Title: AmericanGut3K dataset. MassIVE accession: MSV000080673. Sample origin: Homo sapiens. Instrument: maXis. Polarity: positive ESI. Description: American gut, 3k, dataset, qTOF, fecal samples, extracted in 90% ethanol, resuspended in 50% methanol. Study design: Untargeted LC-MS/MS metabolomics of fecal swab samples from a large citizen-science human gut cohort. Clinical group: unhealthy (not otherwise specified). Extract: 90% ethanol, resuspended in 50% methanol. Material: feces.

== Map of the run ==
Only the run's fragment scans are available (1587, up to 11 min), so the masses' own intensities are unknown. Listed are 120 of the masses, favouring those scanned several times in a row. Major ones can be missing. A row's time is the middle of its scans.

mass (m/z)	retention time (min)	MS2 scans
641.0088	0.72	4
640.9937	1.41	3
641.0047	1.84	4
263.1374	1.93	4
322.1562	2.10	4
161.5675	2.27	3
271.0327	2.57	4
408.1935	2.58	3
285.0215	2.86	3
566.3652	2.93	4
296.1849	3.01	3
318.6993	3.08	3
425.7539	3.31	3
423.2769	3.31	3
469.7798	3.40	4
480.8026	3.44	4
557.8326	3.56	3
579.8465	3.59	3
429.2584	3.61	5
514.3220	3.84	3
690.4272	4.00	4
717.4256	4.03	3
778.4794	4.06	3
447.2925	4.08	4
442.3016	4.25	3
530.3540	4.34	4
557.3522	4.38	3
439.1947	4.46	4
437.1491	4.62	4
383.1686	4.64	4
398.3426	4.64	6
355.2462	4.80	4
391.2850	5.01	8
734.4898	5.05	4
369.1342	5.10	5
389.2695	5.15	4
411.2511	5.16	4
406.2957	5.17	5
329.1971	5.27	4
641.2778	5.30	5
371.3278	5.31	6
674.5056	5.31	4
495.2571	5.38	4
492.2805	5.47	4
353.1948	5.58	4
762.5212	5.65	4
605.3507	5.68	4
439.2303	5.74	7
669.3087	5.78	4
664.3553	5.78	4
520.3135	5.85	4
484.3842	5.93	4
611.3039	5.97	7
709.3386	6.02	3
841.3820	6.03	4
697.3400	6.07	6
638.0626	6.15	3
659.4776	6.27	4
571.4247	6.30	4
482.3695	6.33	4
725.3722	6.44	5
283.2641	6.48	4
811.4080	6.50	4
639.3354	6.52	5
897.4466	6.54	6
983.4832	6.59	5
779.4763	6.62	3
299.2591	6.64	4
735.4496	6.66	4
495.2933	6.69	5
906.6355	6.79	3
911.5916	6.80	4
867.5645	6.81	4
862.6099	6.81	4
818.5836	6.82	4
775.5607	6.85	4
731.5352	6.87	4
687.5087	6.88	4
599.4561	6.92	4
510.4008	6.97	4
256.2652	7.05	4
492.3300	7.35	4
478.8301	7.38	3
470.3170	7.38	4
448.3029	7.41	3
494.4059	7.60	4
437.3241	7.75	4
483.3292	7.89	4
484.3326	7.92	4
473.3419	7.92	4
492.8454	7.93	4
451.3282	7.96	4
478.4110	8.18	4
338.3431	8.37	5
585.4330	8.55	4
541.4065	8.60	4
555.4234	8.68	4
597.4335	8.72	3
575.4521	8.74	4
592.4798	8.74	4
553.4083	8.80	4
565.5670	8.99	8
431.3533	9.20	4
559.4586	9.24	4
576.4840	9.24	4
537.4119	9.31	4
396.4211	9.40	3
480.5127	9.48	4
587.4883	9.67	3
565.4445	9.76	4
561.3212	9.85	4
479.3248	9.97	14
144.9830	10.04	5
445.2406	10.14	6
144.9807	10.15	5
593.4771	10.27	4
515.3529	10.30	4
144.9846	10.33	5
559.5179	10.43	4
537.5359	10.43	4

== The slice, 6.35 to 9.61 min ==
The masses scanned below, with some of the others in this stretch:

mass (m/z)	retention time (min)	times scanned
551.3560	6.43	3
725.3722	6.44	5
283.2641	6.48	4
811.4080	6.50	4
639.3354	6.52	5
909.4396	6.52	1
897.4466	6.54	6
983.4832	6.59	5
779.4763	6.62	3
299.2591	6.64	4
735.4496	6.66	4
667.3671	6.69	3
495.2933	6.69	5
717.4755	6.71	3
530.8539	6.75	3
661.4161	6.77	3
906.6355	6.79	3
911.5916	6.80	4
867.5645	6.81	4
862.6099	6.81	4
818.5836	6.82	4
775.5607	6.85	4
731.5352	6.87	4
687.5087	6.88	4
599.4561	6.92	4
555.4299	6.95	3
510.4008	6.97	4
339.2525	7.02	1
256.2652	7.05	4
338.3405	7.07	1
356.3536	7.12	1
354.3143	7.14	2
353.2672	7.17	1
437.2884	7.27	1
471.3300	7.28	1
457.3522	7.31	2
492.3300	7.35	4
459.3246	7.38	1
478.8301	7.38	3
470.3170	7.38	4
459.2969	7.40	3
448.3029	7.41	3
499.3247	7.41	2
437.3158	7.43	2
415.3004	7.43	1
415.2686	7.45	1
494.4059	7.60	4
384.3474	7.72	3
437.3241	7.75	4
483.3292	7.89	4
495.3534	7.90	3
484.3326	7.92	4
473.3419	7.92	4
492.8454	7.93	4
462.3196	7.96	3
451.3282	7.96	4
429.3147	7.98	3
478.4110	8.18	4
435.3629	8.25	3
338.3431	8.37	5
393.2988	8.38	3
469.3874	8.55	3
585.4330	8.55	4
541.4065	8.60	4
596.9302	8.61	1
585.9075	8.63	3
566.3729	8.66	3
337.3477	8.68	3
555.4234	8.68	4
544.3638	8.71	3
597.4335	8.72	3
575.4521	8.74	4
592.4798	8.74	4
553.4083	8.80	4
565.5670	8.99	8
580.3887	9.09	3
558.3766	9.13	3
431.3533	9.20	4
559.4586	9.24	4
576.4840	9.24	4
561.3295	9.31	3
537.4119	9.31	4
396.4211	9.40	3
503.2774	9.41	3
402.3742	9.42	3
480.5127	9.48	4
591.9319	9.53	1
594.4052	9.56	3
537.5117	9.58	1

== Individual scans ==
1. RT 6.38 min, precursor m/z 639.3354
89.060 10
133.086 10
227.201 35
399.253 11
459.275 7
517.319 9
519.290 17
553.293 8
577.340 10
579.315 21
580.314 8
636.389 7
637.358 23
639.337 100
Ion formula probably C31H52NaO12+. This scan alone may not settle the call. Confidence 0.69.
Assigned peaks:
- 89.060: C4H9O2+
- 227.201: C14H27O2+
- 517.319: C23H49O12+ (C8H3Na lost)
- 519.290: C27H44NaO8+ (C4H8O4 lost)
- 639.337: C31H52NaO12+ precursor

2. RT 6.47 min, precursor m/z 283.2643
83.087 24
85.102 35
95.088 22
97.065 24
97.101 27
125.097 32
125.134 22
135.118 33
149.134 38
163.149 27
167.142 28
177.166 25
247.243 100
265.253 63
The ion is C18H35O2+. This scan alone may not settle the call. Confidence 0.98.
Assigned peaks:
- 97.065: C6H9O+ (C12H26O lost)
- 97.101: C7H13+ (C11H22O2 lost)
- 135.118: C10H15+
- 167.142: C11H19O+ (C7H16O lost)
- 247.243: C18H31+ (2 H2O lost)
- 265.253: C18H33O+ (H2O lost)

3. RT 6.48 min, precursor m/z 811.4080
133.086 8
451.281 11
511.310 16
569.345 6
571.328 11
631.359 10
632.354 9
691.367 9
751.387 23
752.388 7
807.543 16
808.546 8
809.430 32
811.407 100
Ion formula probably C39H64NaO16+. This scan alone may not settle the call. Confidence 0.81.
Assigned peaks:
- 451.281: C27H40NaO4+
- 511.310: C24H47O11+
- 569.345: C32H50NaO7+
- 571.328: C26H51O13+
- 632.354: C33H53NaO10+•
- 751.387: C37H60NaO14+ (C2H4O2 lost)
- 811.407: C39H64NaO16+ precursor

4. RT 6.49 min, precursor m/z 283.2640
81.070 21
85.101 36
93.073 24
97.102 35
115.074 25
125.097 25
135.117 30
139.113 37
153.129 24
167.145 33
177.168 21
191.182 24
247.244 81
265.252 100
The ion is C18H35O2+. This scan alone may not settle the call.

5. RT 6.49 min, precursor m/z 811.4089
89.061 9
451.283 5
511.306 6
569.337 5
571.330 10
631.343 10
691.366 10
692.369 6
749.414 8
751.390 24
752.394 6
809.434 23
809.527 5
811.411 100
Ion formula probably C39H64NaO16+. This scan alone may not settle the call.

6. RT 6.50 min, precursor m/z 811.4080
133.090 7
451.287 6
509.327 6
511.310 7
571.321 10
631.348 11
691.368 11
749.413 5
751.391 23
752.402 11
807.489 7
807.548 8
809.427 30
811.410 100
Ion formula probably C39H64NaO16+. This scan alone may not settle the call. Confidence 0.77.
Assigned peaks:
- 451.287: C22H43O9+
- 511.310: C24H47O11+
- 571.321: C31H48NaO8+
- 631.348: C28H55O15+ (C11H9NaO lost)
- 811.410: C39H64NaO16+ precursor

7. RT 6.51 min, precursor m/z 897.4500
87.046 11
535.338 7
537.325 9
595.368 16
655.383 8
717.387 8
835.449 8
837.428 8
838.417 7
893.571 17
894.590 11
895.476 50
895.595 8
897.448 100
Ion formula probably C43H70NaO18+. This scan alone may not settle the call.

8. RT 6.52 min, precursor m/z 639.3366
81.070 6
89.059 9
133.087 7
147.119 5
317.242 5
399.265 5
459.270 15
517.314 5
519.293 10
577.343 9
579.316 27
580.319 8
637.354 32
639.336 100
Ion formula probably C31H52NaO12+. This scan alone may not settle the call. Confidence 0.79.
Assigned peaks:
- 81.070: C6H9+
- 89.059: C4H9O2+
- 459.270: C25H40NaO6+ (C6H12O6 lost)
- 639.336: C31H52NaO12+ precursor

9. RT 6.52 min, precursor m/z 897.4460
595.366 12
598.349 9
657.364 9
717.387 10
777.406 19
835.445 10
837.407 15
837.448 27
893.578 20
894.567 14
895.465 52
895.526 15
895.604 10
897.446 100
Ion formula probably C43H70NaO18+. This scan alone may not settle the call.

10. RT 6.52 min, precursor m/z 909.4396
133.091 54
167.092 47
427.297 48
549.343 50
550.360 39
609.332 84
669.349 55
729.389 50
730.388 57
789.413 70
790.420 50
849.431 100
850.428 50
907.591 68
Ion formula probably C44H70NaO18+. This scan alone may not settle the call.

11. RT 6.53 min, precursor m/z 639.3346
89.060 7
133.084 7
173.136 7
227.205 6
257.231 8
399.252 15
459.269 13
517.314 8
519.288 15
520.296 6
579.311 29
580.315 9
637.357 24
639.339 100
Neutral losses: C2H4O2 to 579.311, C6H12O6 to 459.269. Low-mass fragments fit 89.060 C4H9O2+. Possible markers: 89.060 (polyethylene glycol unit).

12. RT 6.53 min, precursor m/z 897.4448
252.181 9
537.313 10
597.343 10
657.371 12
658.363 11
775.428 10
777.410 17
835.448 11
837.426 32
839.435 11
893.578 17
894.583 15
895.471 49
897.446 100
Ion formula probably C43H70NaO18+. This scan alone may not settle the call.

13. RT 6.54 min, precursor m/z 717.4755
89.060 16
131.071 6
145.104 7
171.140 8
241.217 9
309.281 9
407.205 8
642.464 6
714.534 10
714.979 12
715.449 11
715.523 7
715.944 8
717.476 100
Ion formula probably C38H69O12+. This scan alone may not settle the call.

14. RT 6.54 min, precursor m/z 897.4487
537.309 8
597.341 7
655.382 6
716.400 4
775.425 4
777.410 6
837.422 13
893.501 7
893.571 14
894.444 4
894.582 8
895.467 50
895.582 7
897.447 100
Ion formula probably C43H70NaO18+. This scan alone may not settle the call.

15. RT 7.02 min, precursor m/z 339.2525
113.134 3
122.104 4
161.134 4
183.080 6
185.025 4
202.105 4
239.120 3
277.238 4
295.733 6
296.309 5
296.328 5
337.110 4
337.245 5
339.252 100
Ion formula probably C18H36NaO4+. This scan alone may not settle the call.

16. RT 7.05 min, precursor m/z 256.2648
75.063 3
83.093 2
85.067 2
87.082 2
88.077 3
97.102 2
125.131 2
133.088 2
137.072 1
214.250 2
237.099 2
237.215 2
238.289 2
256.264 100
The ion is C16H34NO+. This scan alone may not settle the call.

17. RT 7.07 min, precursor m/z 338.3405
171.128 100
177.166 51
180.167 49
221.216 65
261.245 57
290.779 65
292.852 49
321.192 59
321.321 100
The ion is C22H44NO+. This scan alone may not settle the call. Some main peaks are unassigned, so the spectrum may be mixed.

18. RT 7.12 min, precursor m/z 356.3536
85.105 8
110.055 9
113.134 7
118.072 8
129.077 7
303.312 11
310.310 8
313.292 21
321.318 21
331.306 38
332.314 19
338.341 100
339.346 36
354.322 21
Ion formula probably C22H46NO2+.

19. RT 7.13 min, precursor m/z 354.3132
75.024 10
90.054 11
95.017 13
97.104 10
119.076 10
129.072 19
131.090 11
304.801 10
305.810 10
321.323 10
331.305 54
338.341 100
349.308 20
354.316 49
No annotation.

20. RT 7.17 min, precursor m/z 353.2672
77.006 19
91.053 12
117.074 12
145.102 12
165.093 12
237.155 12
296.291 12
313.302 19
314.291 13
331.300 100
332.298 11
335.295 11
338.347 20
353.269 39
Ion formula probably C19H38NaO4+. Another ion of the same compound would help confirm this. Some main peaks are unassigned, so the spectrum may be mixed.

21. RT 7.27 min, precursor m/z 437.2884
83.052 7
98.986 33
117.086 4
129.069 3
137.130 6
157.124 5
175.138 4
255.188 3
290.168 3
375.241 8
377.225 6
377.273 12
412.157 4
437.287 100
Ion formula probably C23H42NaO6+. This scan alone may not settle the call.

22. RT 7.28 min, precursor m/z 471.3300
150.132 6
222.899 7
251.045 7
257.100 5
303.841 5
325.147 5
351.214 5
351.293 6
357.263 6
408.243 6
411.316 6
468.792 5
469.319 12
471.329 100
Ion formula probably C24H48NaO7+. Another ion of the same compound would help confirm this.

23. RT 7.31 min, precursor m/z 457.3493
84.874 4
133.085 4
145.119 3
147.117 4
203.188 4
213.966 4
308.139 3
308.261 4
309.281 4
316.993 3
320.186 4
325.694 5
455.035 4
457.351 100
Ion formula probably C26H49O6+. This scan alone may not settle the call.

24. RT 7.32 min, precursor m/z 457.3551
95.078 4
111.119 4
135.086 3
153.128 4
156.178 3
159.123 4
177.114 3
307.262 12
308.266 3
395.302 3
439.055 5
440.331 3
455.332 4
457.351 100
Ion formula probably C26H49O6+. This scan alone may not settle the call.

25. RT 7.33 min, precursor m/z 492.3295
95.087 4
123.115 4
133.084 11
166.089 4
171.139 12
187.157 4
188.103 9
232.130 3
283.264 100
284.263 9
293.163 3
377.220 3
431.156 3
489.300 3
Ion formula probably C28H46NO6+. This scan alone may not settle the call. Confidence 0.68.
Assigned peaks:
- 171.139: C10H19O2+
- 283.264: C18H35O2+

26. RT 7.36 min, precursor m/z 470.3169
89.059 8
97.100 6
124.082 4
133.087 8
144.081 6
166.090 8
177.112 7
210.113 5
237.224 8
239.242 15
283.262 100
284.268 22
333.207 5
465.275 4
Low-mass fragments fit 144.081 C10H10N+, 89.059 C4H9O2+.

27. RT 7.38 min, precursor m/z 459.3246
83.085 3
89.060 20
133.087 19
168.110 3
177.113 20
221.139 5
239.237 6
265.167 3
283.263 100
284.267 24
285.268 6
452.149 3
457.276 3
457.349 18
Ion formula probably C27H43N2O4+. This scan alone may not settle the call. Confidence 0.69.
Assigned peaks:
- 239.237: C16H31O+
- 283.263: C18H35O2+ (C9H8N2O2 lost)

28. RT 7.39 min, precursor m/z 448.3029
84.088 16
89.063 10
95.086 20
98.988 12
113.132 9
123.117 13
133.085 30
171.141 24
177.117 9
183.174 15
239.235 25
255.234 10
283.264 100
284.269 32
Ion formula probably C26H42NO5+. This scan alone may not settle the call. Confidence 0.80.
Assigned peaks:
- 95.086: C7H11+
- 113.132: C8H17+
- 123.117: C9H15+
- 183.174: C12H23O+
- 239.235: C16H31O+
- 283.264: C18H35O2+ (C8H7NO3 lost)

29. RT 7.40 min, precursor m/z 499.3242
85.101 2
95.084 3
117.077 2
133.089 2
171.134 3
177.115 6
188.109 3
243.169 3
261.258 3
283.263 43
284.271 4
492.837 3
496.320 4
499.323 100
Ion formula probably C28H43N4O4+. This spectrum alone may not be enough to confirm it. Confidence 0.55.
Ranked candidates for C28H42N4O4 [M+H]+:
- O=C(CCc1ccccc1O)NCCCNCCCCNCCCNC(=O)CCc1ccccc1O 0.08
- NCCCNCCCCN(CCCNC(=O)CCc1ccc(O)cc1)C(=O)CCc1ccc(O)cc1 (in silico) 0.03
- other 0.89
Assigned peaks:
- 85.101: C6H13+
- 243.169: C12H23N2O3+
- 261.258: C19H33+
- 283.263: C18H35O2+

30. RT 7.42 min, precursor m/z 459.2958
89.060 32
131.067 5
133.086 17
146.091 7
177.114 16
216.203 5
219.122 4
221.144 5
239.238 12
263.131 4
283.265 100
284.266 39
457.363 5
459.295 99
Ion formula probably C24H43O8+. This scan alone may not settle the call.

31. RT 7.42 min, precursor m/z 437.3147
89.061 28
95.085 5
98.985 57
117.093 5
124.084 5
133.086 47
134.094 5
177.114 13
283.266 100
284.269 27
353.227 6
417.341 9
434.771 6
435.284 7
Low-mass fragments fit 95.085 C7H11+, 89.061 C4H9O2+. Possible markers: 89.061 (polyethylene glycol unit).

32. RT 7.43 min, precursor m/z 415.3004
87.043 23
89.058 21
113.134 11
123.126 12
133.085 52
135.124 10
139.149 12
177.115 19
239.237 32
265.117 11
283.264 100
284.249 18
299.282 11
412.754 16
Low-mass fragments fit 139.149 C10H19+, 87.043 C4H7O2+.

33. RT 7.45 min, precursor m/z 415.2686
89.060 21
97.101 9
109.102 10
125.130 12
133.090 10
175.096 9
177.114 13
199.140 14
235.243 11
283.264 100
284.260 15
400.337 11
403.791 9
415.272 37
Ion formula probably C22H39O7+.

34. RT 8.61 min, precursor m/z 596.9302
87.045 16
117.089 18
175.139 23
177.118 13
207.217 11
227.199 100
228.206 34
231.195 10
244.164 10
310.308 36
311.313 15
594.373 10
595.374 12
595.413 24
Not annotated.

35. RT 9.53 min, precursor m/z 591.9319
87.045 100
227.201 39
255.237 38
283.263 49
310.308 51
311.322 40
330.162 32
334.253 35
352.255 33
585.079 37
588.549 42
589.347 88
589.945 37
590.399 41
No confident match or formula.

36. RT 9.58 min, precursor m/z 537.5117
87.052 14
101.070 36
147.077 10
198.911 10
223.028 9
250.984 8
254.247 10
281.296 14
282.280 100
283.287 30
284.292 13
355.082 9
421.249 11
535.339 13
Low-mass fragments fit 101.070 C4H9N2O+.

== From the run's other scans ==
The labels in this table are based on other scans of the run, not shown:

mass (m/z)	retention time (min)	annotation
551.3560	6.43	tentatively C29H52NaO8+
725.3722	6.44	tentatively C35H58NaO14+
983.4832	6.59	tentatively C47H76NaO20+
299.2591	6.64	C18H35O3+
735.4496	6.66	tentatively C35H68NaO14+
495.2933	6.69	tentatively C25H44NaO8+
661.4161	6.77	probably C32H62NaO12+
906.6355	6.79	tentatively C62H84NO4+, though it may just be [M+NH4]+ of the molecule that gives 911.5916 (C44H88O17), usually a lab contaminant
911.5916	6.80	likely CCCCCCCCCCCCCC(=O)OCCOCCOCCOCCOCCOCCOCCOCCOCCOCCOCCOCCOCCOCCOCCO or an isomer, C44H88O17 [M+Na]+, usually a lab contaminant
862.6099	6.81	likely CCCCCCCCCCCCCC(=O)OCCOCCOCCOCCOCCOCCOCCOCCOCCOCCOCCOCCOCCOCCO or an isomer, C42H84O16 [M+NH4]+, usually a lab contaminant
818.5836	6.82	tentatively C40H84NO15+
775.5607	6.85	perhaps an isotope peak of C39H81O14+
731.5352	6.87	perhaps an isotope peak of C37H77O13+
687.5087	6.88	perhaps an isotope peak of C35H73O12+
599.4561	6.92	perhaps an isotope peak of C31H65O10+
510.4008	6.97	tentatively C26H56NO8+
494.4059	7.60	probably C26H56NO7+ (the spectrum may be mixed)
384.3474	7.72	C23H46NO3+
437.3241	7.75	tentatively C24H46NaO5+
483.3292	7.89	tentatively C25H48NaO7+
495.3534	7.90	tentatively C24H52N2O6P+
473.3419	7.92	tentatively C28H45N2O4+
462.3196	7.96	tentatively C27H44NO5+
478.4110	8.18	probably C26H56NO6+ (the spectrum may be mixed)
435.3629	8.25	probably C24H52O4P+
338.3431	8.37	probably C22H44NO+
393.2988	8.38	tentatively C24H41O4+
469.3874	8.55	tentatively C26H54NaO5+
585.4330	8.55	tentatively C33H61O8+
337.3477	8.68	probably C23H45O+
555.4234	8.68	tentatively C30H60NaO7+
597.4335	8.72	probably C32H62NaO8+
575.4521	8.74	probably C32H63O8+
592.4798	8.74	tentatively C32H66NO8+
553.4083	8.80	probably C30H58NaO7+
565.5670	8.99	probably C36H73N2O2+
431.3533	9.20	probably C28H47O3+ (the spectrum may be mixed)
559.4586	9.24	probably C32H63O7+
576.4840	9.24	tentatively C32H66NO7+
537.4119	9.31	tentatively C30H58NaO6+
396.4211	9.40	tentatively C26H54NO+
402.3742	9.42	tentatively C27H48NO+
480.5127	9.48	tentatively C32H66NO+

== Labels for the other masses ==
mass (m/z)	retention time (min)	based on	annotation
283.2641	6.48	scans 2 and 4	probably C18H35O2+
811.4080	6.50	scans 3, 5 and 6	tentatively C39H64NaO16+
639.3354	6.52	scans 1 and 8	tentatively C31H52NaO12+
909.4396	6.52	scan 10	tentatively C44H70NaO18+
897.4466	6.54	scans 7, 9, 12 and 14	tentatively C43H70NaO18+
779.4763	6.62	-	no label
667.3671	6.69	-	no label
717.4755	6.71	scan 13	tentatively C38H69O12+
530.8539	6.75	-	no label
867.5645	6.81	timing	probably [M+Na]+ of the molecule that gives 862.6099 (C42H84O16), usually a lab contaminant
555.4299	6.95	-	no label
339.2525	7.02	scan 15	tentatively C18H36NaO4+
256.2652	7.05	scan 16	probably C16H34NO+
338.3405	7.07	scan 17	probably C22H44NO+ (the spectrum may be mixed)
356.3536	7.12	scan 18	tentatively C22H46NO2+
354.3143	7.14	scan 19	no label
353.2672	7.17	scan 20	tentatively C19H38NaO4+ (the spectrum may be mixed)
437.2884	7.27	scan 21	tentatively C23H42NaO6+
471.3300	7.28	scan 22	tentatively C24H48NaO7+
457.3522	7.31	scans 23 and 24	tentatively C26H49O6+
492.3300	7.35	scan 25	tentatively C28H46NO6+
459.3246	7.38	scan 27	tentatively C27H43N2O4+
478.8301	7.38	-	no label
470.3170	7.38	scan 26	no label
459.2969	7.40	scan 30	tentatively C24H43O8+
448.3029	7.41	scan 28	tentatively C26H42NO5+
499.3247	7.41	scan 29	tentatively C28H43N4O4+
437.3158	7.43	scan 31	no label
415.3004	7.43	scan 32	no label
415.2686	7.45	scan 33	tentatively C22H39O7+
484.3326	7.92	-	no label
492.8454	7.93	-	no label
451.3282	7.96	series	probably a PEG-type polymer or detergent, one of a series with steps of C2H4O
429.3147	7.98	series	probably a PEG-type polymer or detergent, one of a series with steps of C2H4O
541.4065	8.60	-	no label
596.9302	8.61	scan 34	no label
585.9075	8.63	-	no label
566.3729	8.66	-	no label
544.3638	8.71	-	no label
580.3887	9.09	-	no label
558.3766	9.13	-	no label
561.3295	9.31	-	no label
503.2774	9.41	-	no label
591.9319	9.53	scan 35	no label
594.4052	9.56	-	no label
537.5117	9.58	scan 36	no label

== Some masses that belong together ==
- At 6.81 min, 2 masses probably come from one molecule, likely CCCCCCCCCCCCCC(=O)OCCOCCOCCOCCOCCOCCOCCOCCOCCOCCOCCOCCOCCOCCO or an isomer (C42H84O16), usually a lab contaminant: 862.6099 [M+NH4]+ and 867.5645 [M+Na]+.